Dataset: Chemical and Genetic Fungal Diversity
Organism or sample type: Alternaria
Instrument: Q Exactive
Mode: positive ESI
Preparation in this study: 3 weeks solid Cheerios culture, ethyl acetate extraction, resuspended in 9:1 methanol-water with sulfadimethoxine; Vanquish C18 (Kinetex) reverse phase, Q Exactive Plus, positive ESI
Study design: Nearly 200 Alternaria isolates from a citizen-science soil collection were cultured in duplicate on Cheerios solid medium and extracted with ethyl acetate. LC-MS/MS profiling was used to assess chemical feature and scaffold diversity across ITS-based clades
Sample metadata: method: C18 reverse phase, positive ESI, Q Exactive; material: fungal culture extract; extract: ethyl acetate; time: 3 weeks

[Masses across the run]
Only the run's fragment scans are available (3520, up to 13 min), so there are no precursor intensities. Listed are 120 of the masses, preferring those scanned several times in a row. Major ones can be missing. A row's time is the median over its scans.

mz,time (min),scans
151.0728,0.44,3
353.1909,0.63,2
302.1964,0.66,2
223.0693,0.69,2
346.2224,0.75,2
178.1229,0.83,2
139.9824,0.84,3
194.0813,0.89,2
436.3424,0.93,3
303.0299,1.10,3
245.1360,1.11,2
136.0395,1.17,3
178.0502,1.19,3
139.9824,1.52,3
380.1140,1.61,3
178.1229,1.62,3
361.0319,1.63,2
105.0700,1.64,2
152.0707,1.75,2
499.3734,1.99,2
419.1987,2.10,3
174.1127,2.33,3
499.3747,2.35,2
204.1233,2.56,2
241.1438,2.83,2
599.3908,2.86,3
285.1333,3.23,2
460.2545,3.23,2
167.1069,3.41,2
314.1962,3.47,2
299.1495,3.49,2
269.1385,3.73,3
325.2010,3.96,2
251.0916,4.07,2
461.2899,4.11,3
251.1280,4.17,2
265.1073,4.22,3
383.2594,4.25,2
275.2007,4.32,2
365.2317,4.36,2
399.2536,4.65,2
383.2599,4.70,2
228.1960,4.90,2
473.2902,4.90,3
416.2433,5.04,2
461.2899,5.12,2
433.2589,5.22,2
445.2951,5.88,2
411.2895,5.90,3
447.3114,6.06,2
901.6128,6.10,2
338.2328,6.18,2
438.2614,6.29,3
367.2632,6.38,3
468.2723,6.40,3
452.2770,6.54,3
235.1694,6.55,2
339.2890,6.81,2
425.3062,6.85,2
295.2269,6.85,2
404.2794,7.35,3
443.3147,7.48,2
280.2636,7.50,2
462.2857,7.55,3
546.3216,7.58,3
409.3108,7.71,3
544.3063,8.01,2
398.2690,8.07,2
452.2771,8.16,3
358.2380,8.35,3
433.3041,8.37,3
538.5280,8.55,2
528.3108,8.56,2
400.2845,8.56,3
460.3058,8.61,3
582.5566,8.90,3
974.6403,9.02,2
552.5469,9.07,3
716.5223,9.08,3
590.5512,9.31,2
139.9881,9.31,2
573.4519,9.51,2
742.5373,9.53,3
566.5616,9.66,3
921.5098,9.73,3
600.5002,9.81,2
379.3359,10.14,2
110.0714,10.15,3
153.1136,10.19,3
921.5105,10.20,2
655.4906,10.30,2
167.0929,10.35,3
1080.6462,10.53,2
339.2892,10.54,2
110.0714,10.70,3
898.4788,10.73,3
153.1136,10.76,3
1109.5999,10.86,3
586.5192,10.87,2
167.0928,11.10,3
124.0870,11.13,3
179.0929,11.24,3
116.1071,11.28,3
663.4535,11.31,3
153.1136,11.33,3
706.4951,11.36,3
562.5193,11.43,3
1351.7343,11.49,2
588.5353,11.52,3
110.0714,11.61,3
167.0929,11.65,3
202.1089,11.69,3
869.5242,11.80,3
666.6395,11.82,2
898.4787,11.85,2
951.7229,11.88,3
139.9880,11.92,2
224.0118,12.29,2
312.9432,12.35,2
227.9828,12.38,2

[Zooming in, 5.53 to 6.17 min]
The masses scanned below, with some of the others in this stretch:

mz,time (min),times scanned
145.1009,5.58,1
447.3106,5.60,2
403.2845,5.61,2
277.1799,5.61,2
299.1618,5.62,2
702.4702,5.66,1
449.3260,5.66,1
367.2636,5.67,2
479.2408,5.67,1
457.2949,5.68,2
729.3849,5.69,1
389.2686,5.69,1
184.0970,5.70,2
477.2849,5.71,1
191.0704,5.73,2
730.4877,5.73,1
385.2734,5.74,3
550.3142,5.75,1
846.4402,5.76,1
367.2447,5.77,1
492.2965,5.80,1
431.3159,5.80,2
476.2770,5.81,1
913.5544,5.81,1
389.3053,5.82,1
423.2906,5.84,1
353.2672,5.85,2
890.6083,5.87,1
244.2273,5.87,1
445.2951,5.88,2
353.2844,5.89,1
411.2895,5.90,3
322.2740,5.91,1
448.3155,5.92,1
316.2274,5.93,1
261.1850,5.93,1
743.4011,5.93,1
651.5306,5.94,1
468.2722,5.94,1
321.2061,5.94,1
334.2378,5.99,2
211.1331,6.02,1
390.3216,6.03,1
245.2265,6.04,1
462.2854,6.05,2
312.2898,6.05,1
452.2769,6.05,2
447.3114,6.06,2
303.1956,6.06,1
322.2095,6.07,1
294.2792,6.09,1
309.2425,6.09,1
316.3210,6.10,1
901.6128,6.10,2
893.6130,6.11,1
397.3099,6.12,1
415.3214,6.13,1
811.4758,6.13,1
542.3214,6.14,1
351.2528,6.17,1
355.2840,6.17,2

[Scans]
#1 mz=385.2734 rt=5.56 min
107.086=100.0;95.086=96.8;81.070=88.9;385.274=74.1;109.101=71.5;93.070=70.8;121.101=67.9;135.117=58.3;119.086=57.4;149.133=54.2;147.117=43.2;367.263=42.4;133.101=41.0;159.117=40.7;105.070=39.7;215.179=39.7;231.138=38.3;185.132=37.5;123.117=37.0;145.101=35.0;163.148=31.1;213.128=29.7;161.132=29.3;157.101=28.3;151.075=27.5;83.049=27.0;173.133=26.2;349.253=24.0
The ion is C25H37O3+. Confidence 1.00.
Annotated peaks:
385.274: precursor
367.263: C25H35O2+
349.253: C25H33O+
231.138: C15H19O2+
215.179: C16H23+
213.128: C15H17O+
185.132: C14H17+
173.133: C13H17+
163.148: C12H19+
161.132: C12H17+
159.117: C12H15+
157.101: C12H13+
151.075: C9H11O2+
149.133: C11H17+
147.117: C11H15+
145.101: C11H13+
135.117: C10H15+
133.101: C10H13+
123.117: C9H15+
119.086: C9H11+
109.101: C8H13+
107.086: C8H11+
105.070: C8H9+
95.086: C7H11+
93.070: C7H9+
83.049: C5H7O+
81.070: C6H9+

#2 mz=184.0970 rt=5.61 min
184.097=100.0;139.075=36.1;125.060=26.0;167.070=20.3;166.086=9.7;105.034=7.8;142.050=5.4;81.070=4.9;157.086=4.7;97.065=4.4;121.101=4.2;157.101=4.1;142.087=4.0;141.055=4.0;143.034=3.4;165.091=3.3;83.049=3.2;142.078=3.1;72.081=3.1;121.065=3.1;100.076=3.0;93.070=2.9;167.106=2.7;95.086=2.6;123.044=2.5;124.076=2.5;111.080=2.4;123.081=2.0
The ion is C9H14NO3+. Confidence 1.00.
Annotated peaks:
184.097: precursor
167.070: C9H11O3+
166.086: C9H12NO2+
157.086: C8H13O3+
142.087: C7H12NO2+
142.050: C6H8NO3+
141.055: C7H9O3+
139.075: C8H11O2+
125.060: C7H9O2+
124.076: C7H10NO+
123.081: C8H11O+
123.044: C7H7O2+
121.065: C8H9O+
111.080: C7H11O+
105.034: C7H5O+
100.076: C5H10NO+
97.065: C6H9O+
95.086: C7H11+
93.070: C7H9+
83.049: C5H7O+
81.070: C6H9+
72.081: C4H10N+

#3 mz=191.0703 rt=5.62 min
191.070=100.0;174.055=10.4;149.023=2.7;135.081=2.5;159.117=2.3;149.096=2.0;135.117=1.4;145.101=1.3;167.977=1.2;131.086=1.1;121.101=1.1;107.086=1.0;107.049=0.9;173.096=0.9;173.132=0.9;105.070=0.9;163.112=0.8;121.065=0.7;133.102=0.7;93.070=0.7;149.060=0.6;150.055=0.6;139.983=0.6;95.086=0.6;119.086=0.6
Ion formula probably C11H11O3+. May be an in-source fragment.

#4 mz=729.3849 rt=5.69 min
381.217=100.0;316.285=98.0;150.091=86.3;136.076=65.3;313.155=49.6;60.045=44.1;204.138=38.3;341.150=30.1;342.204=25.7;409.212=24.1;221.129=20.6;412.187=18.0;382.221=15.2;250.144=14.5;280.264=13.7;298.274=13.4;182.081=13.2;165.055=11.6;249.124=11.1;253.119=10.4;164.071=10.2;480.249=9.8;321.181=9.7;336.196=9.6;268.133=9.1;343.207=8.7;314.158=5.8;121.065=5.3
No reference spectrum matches. Formula: undetermined. Fragments with one fitting formula: 150.091 C9H12NO+, 136.076 C8H10NO+, 121.065 C8H9O+, 60.045 C2H6NO+. Often a marker: 136.076 (tyrosine immonium); isomers are possible.

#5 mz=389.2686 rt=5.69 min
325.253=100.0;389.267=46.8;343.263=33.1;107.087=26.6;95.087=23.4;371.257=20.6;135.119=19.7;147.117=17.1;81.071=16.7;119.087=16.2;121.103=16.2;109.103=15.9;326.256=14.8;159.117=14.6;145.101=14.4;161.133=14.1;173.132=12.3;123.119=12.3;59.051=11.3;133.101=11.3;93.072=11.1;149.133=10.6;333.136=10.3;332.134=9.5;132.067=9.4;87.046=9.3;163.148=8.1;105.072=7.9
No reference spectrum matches. Ranked ion formulas (unconfirmed): C24H37O4+, score 0.84. Assuming C24H37O4+: fragment formulas: 343.263 C23H35O2+, 325.253 C23H33O+, 173.132 C13H17+, 163.148 C12H19+, 161.133 C12H17+, 159.117 C12H15+, 149.133 C11H17+, 147.117 C11H15+, 145.101 C11H13+, 133.101 C10H13+. Precursor loses CH2O2 to 343.263, CH2O2 + H2O to 325.253.

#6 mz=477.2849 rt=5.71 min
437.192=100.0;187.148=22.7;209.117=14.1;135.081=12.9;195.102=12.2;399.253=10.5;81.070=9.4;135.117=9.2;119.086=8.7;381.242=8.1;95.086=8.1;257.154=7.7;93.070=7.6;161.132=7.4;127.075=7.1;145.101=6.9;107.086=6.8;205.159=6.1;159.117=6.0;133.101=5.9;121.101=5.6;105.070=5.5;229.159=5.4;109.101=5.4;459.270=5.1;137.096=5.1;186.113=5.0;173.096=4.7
Ion formula probably C27H41O7+. Much of the strong signal is not assigned to this ion.

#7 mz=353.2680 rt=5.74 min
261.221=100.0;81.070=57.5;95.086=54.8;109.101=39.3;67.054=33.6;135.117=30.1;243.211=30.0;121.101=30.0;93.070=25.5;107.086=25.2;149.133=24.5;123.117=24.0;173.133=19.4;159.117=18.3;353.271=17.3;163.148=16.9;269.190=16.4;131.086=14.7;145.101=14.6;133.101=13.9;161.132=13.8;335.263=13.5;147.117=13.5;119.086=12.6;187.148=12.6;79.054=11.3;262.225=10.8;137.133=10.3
The ion is C21H37O4+. Confidence 1.00. Class: Fatty Acyls.
Annotated peaks:
353.271: precursor
269.190: C19H25O+
261.221: C18H29O+
243.211: C18H27+
187.148: C14H19+
173.133: C13H17+
163.148: C12H19+
161.132: C12H17+
159.117: C12H15+
149.133: C11H17+
147.117: C11H15+
145.101: C11H13+
137.133: C10H17+
135.117: C10H15+
133.101: C10H13+
131.086: C10H11+
123.117: C9H15+
119.086: C9H11+
109.101: C8H13+
107.086: C8H11+
95.086: C7H11+
93.070: C7H9+
81.070: C6H9+
79.054: C6H7+
67.054: C5H7+

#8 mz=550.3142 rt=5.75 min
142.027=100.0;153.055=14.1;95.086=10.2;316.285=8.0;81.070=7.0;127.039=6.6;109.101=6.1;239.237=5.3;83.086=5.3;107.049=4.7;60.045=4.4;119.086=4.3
Ion C26H49NO9P+, likely [M+H]+ of C26H48NO9P; structure open. Confidence 0.95.
Annotated peaks:
316.285: C18H38NO3+
239.237: C16H31O+
153.055: C8H9O3+
142.027: C2H9NO4P+
127.039: C6H7O3+
119.086: C9H11+
109.101: C8H13+
107.049: C7H7O+
95.086: C7H11+
83.086: C6H11+
81.070: C6H9+
60.045: C2H6NO+
Chance of each structure for C26H48NO9P [M+H]+:
CC1CCCCCCCCCCCCCC(O)C(O)C2OC2C(OP(=O)(O)OCCN)CC=CC(=O)O1 (in silico) (15%)
none of these (85%)

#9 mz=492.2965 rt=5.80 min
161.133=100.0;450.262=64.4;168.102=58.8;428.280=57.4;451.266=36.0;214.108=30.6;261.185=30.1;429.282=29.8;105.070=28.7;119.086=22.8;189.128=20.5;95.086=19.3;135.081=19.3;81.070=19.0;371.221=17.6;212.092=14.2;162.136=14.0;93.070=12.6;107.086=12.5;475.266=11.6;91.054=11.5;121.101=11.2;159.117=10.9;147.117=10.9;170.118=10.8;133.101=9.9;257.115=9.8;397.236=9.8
The ion is C27H42NO7+. Confidence 0.99.
Annotated peaks:
450.262: C25H38O7+•
428.280: C26H38NO4+
397.236: C25H33O4+
371.221: C23H31O4+
261.185: C17H25O2+
214.108: C10H16NO4+
212.092: C10H14NO4+
189.128: C13H17O+
170.118: C9H16NO2+
168.102: C9H14NO2+
161.133: C12H17+
159.117: C12H15+
147.117: C11H15+
135.081: C9H11O+
133.101: C10H13+
119.086: C9H11+
107.086: C8H11+
105.070: C8H9+
95.086: C7H11+
93.070: C7H9+
91.054: C7H7+
81.070: C6H9+

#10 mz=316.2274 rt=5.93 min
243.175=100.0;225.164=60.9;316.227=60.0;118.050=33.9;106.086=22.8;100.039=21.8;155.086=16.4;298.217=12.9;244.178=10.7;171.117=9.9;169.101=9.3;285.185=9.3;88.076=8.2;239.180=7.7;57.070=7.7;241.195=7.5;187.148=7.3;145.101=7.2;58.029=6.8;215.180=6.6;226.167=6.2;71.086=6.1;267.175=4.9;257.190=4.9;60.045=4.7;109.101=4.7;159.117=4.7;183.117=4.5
The ion is C20H30NO2+. Confidence 0.97.
Annotated peaks:
316.227: precursor
298.217: C20H28NO+
285.185: C19H25O2+
267.175: C19H23O+
257.190: C18H25O+
243.175: C17H23O+
241.195: C18H25+
239.180: C18H23+
225.164: C17H21+
215.180: C16H23+
187.148: C14H19+
183.117: C14H15+
171.117: C13H15+
169.101: C13H13+
159.117: C12H15+
155.086: C12H11+
145.101: C11H13+
109.101: C8H13+
106.086: C4H12NO2+
100.039: C4H6NO2+
88.076: C4H10NO+
71.086: C5H11+
60.045: C2H6NO+
58.029: C2H4NO+
57.070: C4H9+

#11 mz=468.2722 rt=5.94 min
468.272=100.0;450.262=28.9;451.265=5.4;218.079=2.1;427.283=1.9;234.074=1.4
Ion C26H39NNaO5+, likely [M+Na]+ of C26H39NO5; structure open. Confidence 0.86.
Annotated peaks:
468.272: precursor
450.262: C26H37NNaO4+
234.074: C10H13NNaO4+
218.079: C10H13NNaO3+

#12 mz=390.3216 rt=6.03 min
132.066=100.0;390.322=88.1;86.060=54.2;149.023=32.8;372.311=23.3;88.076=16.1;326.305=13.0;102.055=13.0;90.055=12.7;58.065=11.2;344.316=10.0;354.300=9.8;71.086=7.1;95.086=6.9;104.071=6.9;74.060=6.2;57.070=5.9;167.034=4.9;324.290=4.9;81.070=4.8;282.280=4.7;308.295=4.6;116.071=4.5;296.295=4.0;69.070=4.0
Ion C21H44NO5+, likely [M+H]+ of C21H43NO5; structure open. Confidence 0.96.
Annotated peaks:
390.322: precursor
372.311: C21H42NO4+
354.300: C21H40NO3+
344.316: C20H42NO3+
326.305: C20H40NO2+
324.290: C20H38NO2+
308.295: C20H38NO+
296.295: C19H38NO+
282.280: C18H36NO+
132.066: C5H10NO3+
116.071: C5H10NO2+
104.071: C4H10NO2+
102.055: C4H8NO2+
95.086: C7H11+
90.055: C3H8NO2+
88.076: C4H10NO+
86.060: C4H8NO+
81.070: C6H9+
74.060: C3H8NO+
71.086: C5H11+
69.070: C5H9+
58.065: C3H8N+
57.070: C4H9+
Chance of each structure for C21H43NO5 [M+H]+:
CCCCCCCCCCCCCCC(O)C(O)C(CO)NC(C)C(=O)O (in silico) (18%)
none of these (82%)

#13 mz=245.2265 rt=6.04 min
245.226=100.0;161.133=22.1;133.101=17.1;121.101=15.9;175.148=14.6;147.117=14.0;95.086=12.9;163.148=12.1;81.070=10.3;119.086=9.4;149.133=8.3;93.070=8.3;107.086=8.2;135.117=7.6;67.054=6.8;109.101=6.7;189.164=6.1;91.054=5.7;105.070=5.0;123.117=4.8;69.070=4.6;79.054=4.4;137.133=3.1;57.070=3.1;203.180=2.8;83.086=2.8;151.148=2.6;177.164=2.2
The ion is C18H29+. Confidence 1.00.
Annotated peaks:
245.226: precursor
203.180: C15H23+
189.164: C14H21+
177.164: C13H21+
175.148: C13H19+
163.148: C12H19+
161.133: C12H17+
151.148: C11H19+
149.133: C11H17+
147.117: C11H15+
137.133: C10H17+
135.117: C10H15+
133.101: C10H13+
123.117: C9H15+
119.086: C9H11+
109.101: C8H13+
107.086: C8H11+
105.070: C8H9+
95.086: C7H11+
93.070: C7H9+
91.054: C7H7+
83.086: C6H11+
81.070: C6H9+
79.054: C6H7+
69.070: C5H9+
67.054: C5H7+
57.070: C4H9+

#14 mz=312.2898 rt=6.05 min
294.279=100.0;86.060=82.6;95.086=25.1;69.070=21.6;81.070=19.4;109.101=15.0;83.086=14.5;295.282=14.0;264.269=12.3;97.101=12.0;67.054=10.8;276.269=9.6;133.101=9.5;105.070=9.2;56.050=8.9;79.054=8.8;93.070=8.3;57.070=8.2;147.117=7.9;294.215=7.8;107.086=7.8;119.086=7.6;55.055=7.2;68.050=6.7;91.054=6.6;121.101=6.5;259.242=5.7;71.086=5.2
A weak lead: SPB 19:2;O2, C19H37NO2, [M+H]+. Confidence 0.88.
Annotated peaks:
294.279: C19H36NO+
276.269: C19H34N+
264.269: C18H34N+
259.242: C19H31+
147.117: C11H15+
133.101: C10H13+
119.086: C9H11+
109.101: C8H13+
107.086: C8H11+
105.070: C8H9+
97.101: C7H13+
95.086: C7H11+
93.070: C7H9+
91.054: C7H7+
86.060: C4H8NO+
83.086: C6H11+
81.070: C6H9+
79.054: C6H7+
71.086: C5H11+
69.070: C5H9+
68.050: C4H6N+
67.054: C5H7+
57.070: C4H9+
56.050: C3H6N+
55.055: C4H7+

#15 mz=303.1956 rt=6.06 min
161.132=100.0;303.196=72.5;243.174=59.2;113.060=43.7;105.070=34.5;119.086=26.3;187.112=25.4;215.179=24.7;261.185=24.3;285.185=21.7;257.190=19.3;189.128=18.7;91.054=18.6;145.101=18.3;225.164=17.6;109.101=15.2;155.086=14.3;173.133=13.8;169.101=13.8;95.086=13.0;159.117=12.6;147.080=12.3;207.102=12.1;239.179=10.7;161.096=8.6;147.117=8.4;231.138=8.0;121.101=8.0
The ion is C19H27O3+. Confidence 1.00.
Annotated peaks:
303.196: precursor
285.185: C19H25O2+
261.185: C17H25O2+
257.190: C18H25O+
243.174: C17H23O+
239.179: C18H23+
231.138: C15H19O2+
225.164: C17H21+
215.179: C16H23+
207.102: C12H15O3+
189.128: C13H17O+
187.112: C13H15O+
173.133: C13H17+
169.101: C13H13+
161.132: C12H17+
161.096: C11H13O+
159.117: C12H15+
155.086: C12H11+
147.117: C11H15+
147.080: C10H11O+
145.101: C11H13+
119.086: C9H11+
113.060: C6H9O2+
109.101: C8H13+
105.070: C8H9+
95.086: C7H11+
91.054: C7H7+

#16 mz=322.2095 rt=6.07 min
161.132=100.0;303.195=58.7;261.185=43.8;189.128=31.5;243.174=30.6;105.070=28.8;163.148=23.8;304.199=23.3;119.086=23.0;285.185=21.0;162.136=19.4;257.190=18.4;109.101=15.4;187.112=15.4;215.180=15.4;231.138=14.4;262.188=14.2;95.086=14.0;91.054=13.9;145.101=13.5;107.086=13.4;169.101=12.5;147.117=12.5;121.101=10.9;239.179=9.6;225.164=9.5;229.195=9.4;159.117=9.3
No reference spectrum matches. Formula: undetermined. Fragments with one fitting formula: 163.148 C12H19+, 119.086 C9H11+, 109.101 C8H13+, 107.086 C8H11+, 105.070 C8H9+, 95.086 C7H11+, 91.054 C7H7+.

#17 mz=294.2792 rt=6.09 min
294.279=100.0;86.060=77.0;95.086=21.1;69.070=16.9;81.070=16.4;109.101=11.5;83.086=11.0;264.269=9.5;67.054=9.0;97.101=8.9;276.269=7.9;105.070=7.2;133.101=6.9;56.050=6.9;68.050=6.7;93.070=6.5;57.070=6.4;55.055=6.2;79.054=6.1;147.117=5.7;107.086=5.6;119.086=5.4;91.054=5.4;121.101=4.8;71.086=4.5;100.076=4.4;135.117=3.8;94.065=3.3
Comes out with scan 14, and together they fit one molecule, C19H37NO2, as [M+H]+ there and [M+H-H2O]+ here. That would make the ion C19H36NO+.
Annotated peaks:
294.279: precursor
276.269: C19H34N+
264.269: C18H34N+
147.117: C11H15+
135.117: C10H15+
133.101: C10H13+
119.086: C9H11+
109.101: C8H13+
107.086: C8H11+
105.070: C8H9+
100.076: C5H10NO+
97.101: C7H13+
95.086: C7H11+
94.065: C6H8N+
93.070: C7H9+
91.054: C7H7+
86.060: C4H8NO+
83.086: C6H11+
81.070: C6H9+
79.054: C6H7+
71.086: C5H11+
69.070: C5H9+
68.050: C4H6N+
67.054: C5H7+
57.070: C4H9+
56.050: C3H6N+
55.055: C4H7+

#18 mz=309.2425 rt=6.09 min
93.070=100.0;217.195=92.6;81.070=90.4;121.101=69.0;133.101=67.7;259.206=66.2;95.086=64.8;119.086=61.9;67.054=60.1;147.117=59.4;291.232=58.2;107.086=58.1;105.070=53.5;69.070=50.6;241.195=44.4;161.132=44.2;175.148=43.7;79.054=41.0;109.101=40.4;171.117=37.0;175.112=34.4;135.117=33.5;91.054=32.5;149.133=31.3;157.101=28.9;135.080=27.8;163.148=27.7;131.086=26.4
The ion is C19H33O3+. Confidence 1.00.
Annotated peaks:
291.232: C19H31O2+
259.206: C18H27O+
241.195: C18H25+
217.195: C16H25+
175.148: C13H19+
163.148: C12H19+
161.132: C12H17+
157.101: C12H13+
149.133: C11H17+
147.117: C11H15+
135.117: C10H15+
135.080: C9H11O+
133.101: C10H13+
131.086: C10H11+
119.086: C9H11+
109.101: C8H13+
107.086: C8H11+
105.070: C8H9+
95.086: C7H11+
93.070: C7H9+
91.054: C7H7+
81.070: C6H9+
79.054: C6H7+
69.070: C5H9+
67.054: C5H7+

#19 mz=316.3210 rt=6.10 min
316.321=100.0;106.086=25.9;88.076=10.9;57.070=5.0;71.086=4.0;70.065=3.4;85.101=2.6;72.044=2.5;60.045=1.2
The ion is C19H42NO2+. Confidence 1.00.
Annotated peaks:
316.321: precursor
85.101: C6H13+
71.086: C5H11+
57.070: C4H9+

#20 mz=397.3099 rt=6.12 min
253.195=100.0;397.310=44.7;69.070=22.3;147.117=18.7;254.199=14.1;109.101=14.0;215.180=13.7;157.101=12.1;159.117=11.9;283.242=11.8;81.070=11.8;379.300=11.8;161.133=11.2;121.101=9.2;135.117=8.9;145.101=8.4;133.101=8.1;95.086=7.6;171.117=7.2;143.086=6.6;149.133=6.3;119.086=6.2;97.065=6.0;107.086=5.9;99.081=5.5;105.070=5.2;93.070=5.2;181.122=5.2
The ion is C27H41O2+. Confidence 1.00.
Annotated peaks:
397.310: precursor
379.300: C27H39O+
283.242: C21H31+
253.195: C19H25+
215.180: C16H23+
181.122: C11H17O2+
171.117: C13H15+
161.133: C12H17+
159.117: C12H15+
157.101: C12H13+
149.133: C11H17+
147.117: C11H15+
145.101: C11H13+
143.086: C11H11+
135.117: C10H15+
133.101: C10H13+
119.086: C9H11+
109.101: C8H13+
107.086: C8H11+
105.070: C8H9+
99.081: C6H11O+
97.065: C6H9O+
95.086: C7H11+
93.070: C7H9+
81.070: C6H9+
69.070: C5H9+

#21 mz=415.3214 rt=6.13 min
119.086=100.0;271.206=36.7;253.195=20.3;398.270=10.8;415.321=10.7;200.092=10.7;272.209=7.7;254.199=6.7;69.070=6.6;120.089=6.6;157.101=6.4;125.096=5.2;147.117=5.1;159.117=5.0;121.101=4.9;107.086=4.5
Likely diosgenin, CC1CCC2(OC1)OC1CC3C4CC=C5CC(O)CCC5(C)C4CCC3(C)C1C2C or a close isomer (C27H42O3, [M+H]+). Confidence 0.72.
Annotated peaks:
415.321: precursor
271.206: C19H27O+
253.195: C19H25+
159.117: C12H15+
157.101: C12H13+
147.117: C11H15+
125.096: C8H13O+
119.086: C9H11+
107.086: C8H11+
69.070: C5H9+
Chance of each structure for C27H42O3 [M+H]+:
diosgenin, CC1CCC2(OC1)OC1CC3C4CC=C5CC(O)CCC5(C)C4CCC3(C)C1C2C (21%)
CC1CCC2(OC1)OC1CC3C4CC(O)C5CC=CCC5(C)C4CCC3(C)C1C2C (7%)
Pseudodiosgenin, CC1=C(CCC(C)CO)OC2CC3C4CC=C5CC(O)CCC5(C)C4CCC3(C)C12 (4%)
none of these (68%)

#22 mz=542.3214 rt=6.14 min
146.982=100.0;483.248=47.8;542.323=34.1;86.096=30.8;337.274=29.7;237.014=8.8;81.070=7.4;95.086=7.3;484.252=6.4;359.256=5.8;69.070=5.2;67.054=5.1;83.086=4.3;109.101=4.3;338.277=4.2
Ion C26H50NNaO7P+, likely [M+Na]+ of C26H50NO7P; structure open. Confidence 0.97.
Annotated peaks:
542.323: precursor
483.248: C23H41NaO7P+
359.256: C21H36NaO3+
337.274: C21H37O3+
237.014: C5H11NaO7P+
146.982: C2H5NaO4P+
109.101: C8H13+
95.086: C7H11+
86.096: C5H12N+
83.086: C6H11+
81.070: C6H9+
69.070: C5H9+
67.054: C5H7+

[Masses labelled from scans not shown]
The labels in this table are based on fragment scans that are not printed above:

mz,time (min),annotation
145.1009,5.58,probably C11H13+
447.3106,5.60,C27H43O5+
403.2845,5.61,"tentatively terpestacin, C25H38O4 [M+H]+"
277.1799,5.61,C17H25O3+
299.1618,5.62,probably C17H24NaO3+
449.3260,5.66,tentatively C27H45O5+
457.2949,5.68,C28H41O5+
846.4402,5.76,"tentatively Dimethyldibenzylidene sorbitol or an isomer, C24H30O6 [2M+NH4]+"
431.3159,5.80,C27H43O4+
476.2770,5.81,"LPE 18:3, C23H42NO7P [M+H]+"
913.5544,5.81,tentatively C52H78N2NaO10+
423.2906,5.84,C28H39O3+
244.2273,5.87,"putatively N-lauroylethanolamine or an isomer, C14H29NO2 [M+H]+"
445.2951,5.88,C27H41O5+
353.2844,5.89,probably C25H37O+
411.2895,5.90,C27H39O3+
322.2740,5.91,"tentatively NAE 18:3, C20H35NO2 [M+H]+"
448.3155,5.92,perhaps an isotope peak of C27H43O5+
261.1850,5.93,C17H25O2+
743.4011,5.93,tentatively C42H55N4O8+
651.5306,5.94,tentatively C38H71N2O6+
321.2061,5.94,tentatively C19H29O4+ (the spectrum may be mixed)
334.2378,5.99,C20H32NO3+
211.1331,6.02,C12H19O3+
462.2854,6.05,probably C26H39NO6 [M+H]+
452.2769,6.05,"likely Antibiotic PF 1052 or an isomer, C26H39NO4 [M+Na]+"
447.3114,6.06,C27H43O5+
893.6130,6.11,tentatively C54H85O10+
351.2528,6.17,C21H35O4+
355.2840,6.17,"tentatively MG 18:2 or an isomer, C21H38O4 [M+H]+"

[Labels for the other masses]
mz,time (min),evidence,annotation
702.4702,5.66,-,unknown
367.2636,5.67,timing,probably [M+H-2H2O]+ of the molecule that gives 403.2845 (tentatively terpestacin)
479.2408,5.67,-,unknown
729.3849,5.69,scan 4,unknown
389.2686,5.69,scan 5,unknown
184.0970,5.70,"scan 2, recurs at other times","C9H14NO3+ (perhaps background, or a peak's tail)"
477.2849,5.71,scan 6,tentatively C27H41O7+ (the spectrum may be mixed)
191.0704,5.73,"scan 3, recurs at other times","tentatively C11H11O3+ (perhaps background, or a peak's tail)"
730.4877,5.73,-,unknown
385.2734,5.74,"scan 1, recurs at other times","C25H37O3+ (perhaps background, or a peak's tail)"
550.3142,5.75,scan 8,probably C26H48NO9P [M+H]+
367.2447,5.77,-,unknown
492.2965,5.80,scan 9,C27H42NO7+
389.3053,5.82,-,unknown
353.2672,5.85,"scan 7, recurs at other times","C21H37O4+ (perhaps background, or a peak's tail)"
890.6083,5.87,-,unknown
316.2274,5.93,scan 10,C20H30NO2+
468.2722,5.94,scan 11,probably C26H39NO5 [M+Na]+
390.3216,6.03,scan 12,probably C21H43NO5 [M+H]+
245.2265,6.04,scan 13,C18H29+
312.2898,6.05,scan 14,"tentatively SPB 19:2;O2, C19H37NO2 [M+H]+"
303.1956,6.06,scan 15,C19H27O3+
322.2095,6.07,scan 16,unknown
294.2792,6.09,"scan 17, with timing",probably [M+H-H2O]+ of the molecule that gives 312.2898 (tentatively SPB 19:2;O2)
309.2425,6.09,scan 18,C19H33O3+
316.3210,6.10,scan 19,C19H42NO2+
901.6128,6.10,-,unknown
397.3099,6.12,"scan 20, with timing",probably [M+H-H2O]+ of the molecule that gives 415.3214 (likely diosgenin or an isomer)
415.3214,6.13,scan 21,"likely diosgenin or an isomer, C27H42O3 [M+H]+"
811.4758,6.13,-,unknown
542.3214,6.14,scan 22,probably C26H50NO7P [M+Na]+

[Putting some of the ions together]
- At 5.61 min, 2 masses probably come from one molecule, tentatively terpestacin (C25H38O4): 403.2845 [M+H]+ and 367.2636 [M+H-2H2O]+.
- At 6.05 min, 2 masses probably come from one molecule, tentatively SPB 19:2;O2 (C19H37NO2): 312.2898 [M+H]+ and 294.2792 [M+H-H2O]+.
- At 6.13 min, 2 masses probably come from one molecule, likely diosgenin or an isomer (C27H42O3): 415.3214 [M+H]+ and 397.3099 [M+H-H2O]+.